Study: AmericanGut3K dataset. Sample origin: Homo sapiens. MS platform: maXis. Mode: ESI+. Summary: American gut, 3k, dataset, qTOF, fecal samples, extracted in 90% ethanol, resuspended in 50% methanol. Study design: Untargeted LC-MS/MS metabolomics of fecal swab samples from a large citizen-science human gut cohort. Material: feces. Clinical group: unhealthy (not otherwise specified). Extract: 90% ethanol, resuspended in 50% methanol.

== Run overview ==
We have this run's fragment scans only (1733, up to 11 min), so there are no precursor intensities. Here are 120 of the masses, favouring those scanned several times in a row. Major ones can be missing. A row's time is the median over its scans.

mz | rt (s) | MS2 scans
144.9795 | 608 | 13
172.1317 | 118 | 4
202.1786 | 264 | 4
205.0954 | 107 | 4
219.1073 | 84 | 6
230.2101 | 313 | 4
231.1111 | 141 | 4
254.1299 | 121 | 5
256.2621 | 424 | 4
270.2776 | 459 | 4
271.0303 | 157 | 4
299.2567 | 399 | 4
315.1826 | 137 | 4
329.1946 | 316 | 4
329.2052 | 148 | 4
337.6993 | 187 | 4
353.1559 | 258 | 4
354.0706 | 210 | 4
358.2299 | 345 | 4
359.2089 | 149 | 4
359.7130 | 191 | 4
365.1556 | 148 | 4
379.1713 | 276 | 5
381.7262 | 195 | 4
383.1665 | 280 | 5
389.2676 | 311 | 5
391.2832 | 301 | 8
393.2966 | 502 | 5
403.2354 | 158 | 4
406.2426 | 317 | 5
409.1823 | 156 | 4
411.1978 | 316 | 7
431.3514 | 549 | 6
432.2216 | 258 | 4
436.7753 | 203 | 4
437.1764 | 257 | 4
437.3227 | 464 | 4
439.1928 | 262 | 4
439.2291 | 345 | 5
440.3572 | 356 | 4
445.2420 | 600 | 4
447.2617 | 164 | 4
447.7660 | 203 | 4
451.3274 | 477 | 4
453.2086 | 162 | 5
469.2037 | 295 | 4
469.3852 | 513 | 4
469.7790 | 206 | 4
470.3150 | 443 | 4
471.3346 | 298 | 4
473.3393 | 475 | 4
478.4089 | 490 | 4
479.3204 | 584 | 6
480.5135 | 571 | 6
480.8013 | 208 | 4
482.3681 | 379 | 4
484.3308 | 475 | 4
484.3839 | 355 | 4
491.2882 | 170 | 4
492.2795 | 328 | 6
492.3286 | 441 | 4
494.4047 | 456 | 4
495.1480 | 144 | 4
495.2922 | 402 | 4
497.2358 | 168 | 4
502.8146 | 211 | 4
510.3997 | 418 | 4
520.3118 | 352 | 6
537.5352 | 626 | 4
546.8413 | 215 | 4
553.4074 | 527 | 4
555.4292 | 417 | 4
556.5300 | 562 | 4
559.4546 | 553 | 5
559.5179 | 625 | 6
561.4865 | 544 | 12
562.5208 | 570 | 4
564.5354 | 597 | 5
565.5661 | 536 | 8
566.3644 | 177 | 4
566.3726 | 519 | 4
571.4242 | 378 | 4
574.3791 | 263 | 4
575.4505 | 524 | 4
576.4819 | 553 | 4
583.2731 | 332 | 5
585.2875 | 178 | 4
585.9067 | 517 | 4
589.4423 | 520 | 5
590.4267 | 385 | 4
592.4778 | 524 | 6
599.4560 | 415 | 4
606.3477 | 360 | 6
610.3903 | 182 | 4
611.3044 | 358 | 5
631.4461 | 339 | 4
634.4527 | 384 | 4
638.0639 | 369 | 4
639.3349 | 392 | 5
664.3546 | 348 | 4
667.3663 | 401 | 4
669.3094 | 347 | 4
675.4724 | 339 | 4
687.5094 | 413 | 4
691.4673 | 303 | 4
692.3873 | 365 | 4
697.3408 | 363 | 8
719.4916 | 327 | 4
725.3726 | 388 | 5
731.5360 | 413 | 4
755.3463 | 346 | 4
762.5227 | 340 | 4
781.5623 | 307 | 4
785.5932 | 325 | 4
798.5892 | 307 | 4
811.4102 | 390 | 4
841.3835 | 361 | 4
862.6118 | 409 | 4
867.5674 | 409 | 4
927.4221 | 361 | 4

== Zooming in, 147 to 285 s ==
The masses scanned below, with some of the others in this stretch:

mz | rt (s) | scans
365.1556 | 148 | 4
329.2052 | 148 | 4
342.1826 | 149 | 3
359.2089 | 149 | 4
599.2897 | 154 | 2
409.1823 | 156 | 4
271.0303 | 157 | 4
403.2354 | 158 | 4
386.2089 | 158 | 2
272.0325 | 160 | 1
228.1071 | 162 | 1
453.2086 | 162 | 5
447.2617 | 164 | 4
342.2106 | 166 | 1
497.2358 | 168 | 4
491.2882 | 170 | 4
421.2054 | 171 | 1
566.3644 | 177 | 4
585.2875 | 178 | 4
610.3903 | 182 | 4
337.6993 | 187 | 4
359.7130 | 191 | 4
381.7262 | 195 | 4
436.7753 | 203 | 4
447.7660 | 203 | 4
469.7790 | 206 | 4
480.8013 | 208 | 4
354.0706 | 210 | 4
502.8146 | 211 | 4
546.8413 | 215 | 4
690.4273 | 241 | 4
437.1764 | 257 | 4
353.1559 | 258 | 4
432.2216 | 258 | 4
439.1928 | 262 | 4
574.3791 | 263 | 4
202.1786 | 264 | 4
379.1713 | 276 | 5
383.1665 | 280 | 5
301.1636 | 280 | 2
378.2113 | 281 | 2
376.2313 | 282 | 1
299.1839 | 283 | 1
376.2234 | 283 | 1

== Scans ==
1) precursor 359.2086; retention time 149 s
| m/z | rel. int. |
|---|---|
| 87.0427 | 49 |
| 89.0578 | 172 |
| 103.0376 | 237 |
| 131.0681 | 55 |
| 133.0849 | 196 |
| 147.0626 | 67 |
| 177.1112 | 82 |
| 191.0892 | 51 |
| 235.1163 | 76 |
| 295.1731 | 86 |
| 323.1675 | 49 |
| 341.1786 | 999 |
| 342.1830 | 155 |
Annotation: Reads as magnesium adduct ion (MgC17H35O4S+). Estimated probability 0.81.

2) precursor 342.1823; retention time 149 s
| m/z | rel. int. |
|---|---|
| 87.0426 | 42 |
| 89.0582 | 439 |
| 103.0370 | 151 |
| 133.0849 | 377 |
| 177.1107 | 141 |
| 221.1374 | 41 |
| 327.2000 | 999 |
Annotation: Reads as magnesium adduct ion (MgC18H28N3S+). Estimated probability 0.64.

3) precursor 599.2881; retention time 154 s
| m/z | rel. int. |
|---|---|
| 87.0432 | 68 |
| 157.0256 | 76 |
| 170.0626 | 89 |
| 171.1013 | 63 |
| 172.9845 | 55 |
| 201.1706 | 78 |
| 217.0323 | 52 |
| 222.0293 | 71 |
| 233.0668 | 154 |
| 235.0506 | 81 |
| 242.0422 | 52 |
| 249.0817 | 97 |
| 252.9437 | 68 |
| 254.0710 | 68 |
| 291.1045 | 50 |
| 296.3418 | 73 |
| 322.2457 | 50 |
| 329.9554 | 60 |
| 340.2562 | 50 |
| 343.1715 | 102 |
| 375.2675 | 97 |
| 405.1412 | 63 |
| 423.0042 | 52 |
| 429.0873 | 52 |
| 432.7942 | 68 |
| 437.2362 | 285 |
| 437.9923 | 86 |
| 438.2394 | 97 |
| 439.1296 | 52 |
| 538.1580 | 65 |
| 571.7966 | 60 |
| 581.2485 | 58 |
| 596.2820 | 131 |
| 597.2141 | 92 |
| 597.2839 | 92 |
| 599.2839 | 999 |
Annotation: Ion formula probably C24H48NaO15+. This ion alone may not settle the call.

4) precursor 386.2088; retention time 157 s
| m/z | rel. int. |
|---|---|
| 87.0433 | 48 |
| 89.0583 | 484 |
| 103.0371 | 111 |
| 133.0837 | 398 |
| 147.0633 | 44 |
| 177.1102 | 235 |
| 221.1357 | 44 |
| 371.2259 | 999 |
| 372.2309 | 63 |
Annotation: Reads as magnesium adduct ion (MgC13H34N2O9+). Estimated probability 0.74.

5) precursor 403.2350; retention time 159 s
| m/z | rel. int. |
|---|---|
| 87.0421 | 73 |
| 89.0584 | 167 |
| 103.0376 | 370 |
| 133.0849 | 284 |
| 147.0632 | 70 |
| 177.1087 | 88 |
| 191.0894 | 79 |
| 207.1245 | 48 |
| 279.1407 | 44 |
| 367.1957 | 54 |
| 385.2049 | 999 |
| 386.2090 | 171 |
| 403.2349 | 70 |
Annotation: Reads as magnesium adduct ion (MgC14H36N4O6Na+). Estimated probability 0.73.

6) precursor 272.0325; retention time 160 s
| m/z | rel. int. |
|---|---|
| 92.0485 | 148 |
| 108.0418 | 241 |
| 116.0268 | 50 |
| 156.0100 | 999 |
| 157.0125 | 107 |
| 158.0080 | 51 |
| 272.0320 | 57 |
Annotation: Fragments with one fitting formula: 92.0485 C6H6N+. Tentative formulas, best first: C9H10N3O5S+, score 0.10.

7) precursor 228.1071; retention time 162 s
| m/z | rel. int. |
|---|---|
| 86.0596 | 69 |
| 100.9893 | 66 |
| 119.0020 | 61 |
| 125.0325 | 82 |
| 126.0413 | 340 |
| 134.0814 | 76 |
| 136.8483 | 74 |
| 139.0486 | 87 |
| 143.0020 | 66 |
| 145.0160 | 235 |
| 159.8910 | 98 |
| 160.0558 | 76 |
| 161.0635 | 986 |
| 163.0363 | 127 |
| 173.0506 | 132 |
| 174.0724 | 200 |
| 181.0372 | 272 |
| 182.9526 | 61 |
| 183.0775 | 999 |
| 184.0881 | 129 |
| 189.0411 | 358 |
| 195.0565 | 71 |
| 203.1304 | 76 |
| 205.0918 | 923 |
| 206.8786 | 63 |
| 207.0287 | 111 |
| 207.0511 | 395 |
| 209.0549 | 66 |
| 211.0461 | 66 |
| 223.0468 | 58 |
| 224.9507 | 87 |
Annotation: Fragments with one fitting formula: 134.0814 C5H12NO3+.

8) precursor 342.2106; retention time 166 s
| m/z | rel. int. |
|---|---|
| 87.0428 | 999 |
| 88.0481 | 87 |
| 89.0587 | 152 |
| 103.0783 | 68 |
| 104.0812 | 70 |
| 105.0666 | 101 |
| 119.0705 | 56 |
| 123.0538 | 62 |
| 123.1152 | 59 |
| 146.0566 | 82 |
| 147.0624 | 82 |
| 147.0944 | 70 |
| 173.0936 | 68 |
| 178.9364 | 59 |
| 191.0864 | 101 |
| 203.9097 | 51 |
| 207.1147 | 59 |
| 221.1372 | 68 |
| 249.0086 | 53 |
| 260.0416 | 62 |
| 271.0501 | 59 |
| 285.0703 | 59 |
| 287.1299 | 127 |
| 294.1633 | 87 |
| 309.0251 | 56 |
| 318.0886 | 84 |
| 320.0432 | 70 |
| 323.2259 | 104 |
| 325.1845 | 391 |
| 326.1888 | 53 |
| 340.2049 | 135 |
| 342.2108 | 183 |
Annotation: Precursor loses NH3 to 325.1845. Fragments with one fitting formula: 119.0705 C5H11O3+, 104.0812 C3H10N3O+, 89.0587 C4H9O2+, 87.0428 C4H7O2+. Possible markers: 89.0587 (polyethylene glycol unit). Tentative formulas, best first: C18H32NO3S+, score 0.30; C14H32NO8+, score 0.21.

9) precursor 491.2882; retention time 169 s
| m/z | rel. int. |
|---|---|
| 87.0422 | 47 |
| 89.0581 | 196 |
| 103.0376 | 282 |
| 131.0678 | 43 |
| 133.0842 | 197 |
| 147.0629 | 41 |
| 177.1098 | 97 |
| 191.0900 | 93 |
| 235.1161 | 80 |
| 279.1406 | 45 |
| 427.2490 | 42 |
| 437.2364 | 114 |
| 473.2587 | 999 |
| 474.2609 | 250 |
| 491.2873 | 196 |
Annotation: Ion formula probably C28H44O5P+. The call may need more than this one scan.

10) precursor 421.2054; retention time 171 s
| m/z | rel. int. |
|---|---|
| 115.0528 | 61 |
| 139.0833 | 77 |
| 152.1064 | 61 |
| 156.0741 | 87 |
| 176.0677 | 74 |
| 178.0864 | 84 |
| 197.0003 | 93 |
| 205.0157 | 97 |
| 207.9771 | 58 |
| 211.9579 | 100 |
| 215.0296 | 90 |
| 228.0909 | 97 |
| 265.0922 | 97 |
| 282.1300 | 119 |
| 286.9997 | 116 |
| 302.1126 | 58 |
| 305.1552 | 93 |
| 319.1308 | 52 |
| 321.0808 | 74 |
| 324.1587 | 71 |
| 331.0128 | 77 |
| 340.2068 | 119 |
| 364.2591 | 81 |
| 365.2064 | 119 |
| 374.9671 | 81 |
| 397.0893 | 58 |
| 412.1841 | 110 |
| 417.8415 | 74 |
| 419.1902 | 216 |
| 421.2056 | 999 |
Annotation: Ion formula probably C17H34NaO10+. This ion alone may not settle the call.

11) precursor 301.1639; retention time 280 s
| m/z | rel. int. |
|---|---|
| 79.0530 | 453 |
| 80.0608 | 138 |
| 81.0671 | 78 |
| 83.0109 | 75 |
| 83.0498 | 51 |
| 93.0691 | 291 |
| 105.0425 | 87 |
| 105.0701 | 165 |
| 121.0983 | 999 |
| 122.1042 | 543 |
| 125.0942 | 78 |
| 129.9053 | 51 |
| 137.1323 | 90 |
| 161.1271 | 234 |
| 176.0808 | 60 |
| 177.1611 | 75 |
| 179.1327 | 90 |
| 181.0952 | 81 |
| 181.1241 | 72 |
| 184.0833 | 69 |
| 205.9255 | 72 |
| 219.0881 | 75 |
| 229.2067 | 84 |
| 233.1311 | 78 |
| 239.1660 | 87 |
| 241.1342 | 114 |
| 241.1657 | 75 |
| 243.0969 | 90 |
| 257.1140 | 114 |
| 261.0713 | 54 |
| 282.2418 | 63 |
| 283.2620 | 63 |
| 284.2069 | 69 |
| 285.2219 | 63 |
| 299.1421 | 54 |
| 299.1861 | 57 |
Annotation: Ion C15H25O6+, likely [M+H]+ of C15H24O6; structure open. Much of the strong signal is not assigned to this ion.

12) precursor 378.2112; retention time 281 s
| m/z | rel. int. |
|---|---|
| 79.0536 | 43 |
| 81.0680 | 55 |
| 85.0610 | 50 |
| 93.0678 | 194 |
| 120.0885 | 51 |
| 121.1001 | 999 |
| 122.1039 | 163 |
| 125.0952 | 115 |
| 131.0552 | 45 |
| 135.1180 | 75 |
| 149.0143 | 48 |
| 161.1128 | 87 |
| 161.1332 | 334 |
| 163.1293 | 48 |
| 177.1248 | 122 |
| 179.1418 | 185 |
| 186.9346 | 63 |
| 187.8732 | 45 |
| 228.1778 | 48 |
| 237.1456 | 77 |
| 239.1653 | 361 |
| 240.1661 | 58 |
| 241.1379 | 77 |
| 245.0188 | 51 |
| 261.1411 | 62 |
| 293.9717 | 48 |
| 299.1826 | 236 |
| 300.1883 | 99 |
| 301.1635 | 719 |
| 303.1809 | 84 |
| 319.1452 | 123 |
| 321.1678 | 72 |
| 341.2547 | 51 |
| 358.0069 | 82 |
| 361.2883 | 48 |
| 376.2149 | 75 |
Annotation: Ion C17H32NO8+, likely [M+NH4]+ of C17H28O8; structure open. This scan alone may not settle the call. Estimated probability 0.74.
Peak assignments:
m/z 303.1809 C15H27O6+ loss of C2H5NO2
m/z 301.1635 C15H25O6+ loss of C2H7NO2
m/z 179.1418 C12H19O+
m/z 161.1332 C12H17+
m/z 125.0952 C8H13O+
m/z 121.1001 C9H13+
m/z 79.0536 C6H7+

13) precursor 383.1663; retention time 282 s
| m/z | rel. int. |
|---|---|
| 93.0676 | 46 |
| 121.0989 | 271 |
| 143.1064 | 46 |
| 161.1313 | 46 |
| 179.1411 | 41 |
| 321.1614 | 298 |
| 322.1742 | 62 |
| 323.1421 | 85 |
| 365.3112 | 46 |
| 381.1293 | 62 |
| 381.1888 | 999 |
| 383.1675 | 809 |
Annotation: Appears at about the same time as scan 12, and the two masses fit one molecule, C17H28O8, as [M+NH4]+ there and [M+Na]+ here. The ion is then C17H28NaO8+.

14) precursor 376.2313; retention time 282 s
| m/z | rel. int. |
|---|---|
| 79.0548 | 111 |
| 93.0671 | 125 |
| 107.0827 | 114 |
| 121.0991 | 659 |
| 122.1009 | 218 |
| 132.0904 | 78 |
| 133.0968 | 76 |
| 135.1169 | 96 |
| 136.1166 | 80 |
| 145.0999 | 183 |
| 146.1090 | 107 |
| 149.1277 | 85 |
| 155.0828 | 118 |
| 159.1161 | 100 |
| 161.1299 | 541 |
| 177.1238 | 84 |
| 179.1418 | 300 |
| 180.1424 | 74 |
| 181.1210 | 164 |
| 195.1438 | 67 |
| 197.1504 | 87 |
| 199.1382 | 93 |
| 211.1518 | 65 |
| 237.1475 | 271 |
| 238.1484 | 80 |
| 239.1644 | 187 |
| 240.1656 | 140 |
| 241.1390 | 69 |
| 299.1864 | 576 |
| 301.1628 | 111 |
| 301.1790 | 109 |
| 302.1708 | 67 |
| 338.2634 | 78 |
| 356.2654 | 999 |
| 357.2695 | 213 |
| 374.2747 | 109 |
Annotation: Composition C18H34NO7+; not identified further. This scan alone may not settle the call. Much of the strong signal is not assigned to this ion.

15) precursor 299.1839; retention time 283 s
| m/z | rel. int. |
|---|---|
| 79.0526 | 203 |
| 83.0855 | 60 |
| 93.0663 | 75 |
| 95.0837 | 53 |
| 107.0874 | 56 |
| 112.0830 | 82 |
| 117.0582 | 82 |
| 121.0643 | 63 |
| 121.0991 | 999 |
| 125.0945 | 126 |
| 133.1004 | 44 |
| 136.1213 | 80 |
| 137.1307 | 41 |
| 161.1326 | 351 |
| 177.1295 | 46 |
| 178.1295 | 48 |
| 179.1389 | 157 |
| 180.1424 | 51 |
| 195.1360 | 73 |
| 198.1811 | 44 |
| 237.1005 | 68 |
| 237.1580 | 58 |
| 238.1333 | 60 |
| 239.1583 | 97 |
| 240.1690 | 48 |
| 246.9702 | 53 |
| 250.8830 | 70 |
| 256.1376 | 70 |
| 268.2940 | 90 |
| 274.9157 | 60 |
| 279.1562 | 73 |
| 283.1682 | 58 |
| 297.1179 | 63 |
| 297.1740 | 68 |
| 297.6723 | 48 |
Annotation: Composition C16H27O5+; not identified further. This scan alone may not settle the call. Much of the strong signal is not assigned to this ion.

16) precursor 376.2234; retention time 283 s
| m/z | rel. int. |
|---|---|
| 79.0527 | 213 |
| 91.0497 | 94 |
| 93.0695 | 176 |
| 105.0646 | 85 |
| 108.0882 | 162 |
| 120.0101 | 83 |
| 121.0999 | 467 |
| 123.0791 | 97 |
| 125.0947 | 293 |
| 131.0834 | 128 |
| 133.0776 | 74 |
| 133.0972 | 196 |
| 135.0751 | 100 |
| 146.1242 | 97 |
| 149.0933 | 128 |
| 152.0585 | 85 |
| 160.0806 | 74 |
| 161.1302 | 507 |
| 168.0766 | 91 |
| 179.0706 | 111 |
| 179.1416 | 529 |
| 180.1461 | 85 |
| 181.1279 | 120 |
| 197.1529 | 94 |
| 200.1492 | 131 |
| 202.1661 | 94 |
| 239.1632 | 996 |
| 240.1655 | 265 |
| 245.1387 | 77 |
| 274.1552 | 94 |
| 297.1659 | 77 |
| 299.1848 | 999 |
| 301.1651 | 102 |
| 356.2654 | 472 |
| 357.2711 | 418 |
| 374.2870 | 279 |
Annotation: Fragments with one fitting formula: 105.0646 C3H9N2O2+, 93.0695 C7H9+.

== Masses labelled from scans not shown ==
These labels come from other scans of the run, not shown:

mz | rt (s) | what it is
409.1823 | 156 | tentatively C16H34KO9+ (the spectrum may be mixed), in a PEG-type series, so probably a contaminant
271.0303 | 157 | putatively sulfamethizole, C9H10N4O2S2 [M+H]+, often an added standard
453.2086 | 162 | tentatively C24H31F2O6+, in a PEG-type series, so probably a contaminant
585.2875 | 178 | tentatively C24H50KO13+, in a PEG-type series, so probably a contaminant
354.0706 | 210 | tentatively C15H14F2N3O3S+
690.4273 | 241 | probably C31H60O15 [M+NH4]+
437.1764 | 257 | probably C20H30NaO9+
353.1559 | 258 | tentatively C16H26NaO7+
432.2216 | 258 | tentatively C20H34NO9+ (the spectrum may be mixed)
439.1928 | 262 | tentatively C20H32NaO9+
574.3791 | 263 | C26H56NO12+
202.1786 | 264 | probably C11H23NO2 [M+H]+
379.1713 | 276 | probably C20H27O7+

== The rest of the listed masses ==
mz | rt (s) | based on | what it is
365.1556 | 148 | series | likely an ethoxylated polymer, in a series with steps of C2H4O
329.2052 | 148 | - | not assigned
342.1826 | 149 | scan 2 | probably a magnesium adduct ion, in a PEG-type series, so probably a contaminant
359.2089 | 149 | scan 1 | probably a magnesium adduct ion, in a PEG-type series, so probably a contaminant
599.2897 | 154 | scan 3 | tentatively C24H48NaO15+
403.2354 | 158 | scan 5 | probably a magnesium adduct ion, in a PEG-type series, so probably a contaminant
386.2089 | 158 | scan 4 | probably a magnesium adduct ion, in a PEG-type series, so probably a contaminant
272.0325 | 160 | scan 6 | not assigned
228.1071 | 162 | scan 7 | not assigned
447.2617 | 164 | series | likely an ethoxylated polymer, in a series with steps of C2H4O
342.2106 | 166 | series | likely an ethoxylated polymer, in a series with steps of C2H4O
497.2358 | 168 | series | likely an ethoxylated polymer, in a series with steps of C2H4O
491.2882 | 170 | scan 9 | tentatively C28H44O5P+, in a PEG-type series, so probably a contaminant
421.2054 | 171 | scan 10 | tentatively C17H34NaO10+
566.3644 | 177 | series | likely an ethoxylated polymer, in a series with steps of C2H4O
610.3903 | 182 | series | likely an ethoxylated polymer, in a series with steps of C2H4O
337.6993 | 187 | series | likely an ethoxylated polymer, in a series with steps of C2H4O
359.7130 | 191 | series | likely an ethoxylated polymer, in a series with steps of C2H4O
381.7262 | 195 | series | likely an ethoxylated polymer, in a series with steps of C2H4O
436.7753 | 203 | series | likely an ethoxylated polymer, in a series with steps of C2H4O
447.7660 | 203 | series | likely an ethoxylated polymer, in a series with steps of C2H4O
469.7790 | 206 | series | likely an ethoxylated polymer, in a series with steps of C2H4O
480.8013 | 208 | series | likely an ethoxylated polymer, in a series with steps of C2H4O
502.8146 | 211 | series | likely an ethoxylated polymer, in a series with steps of C2H4O
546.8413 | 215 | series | likely an ethoxylated polymer, in a series with steps of C2H4O
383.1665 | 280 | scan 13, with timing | probably [M+Na]+ of the molecule that gives 378.2113 (C17H28O8)
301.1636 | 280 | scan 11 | probably C15H24O6 [M+H]+ (the spectrum may be mixed)
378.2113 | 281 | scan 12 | probably C17H28O8 [M+NH4]+
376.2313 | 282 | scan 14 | probably C18H34NO7+ (the spectrum may be mixed)
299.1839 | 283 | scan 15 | probably C16H27O5+ (the spectrum may be mixed)
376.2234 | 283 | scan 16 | not assigned

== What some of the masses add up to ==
- At 281 s, 2 masses probably come from one molecule, C17H28O8: 378.2113 [M+NH4]+ and 383.1665 [M+Na]+.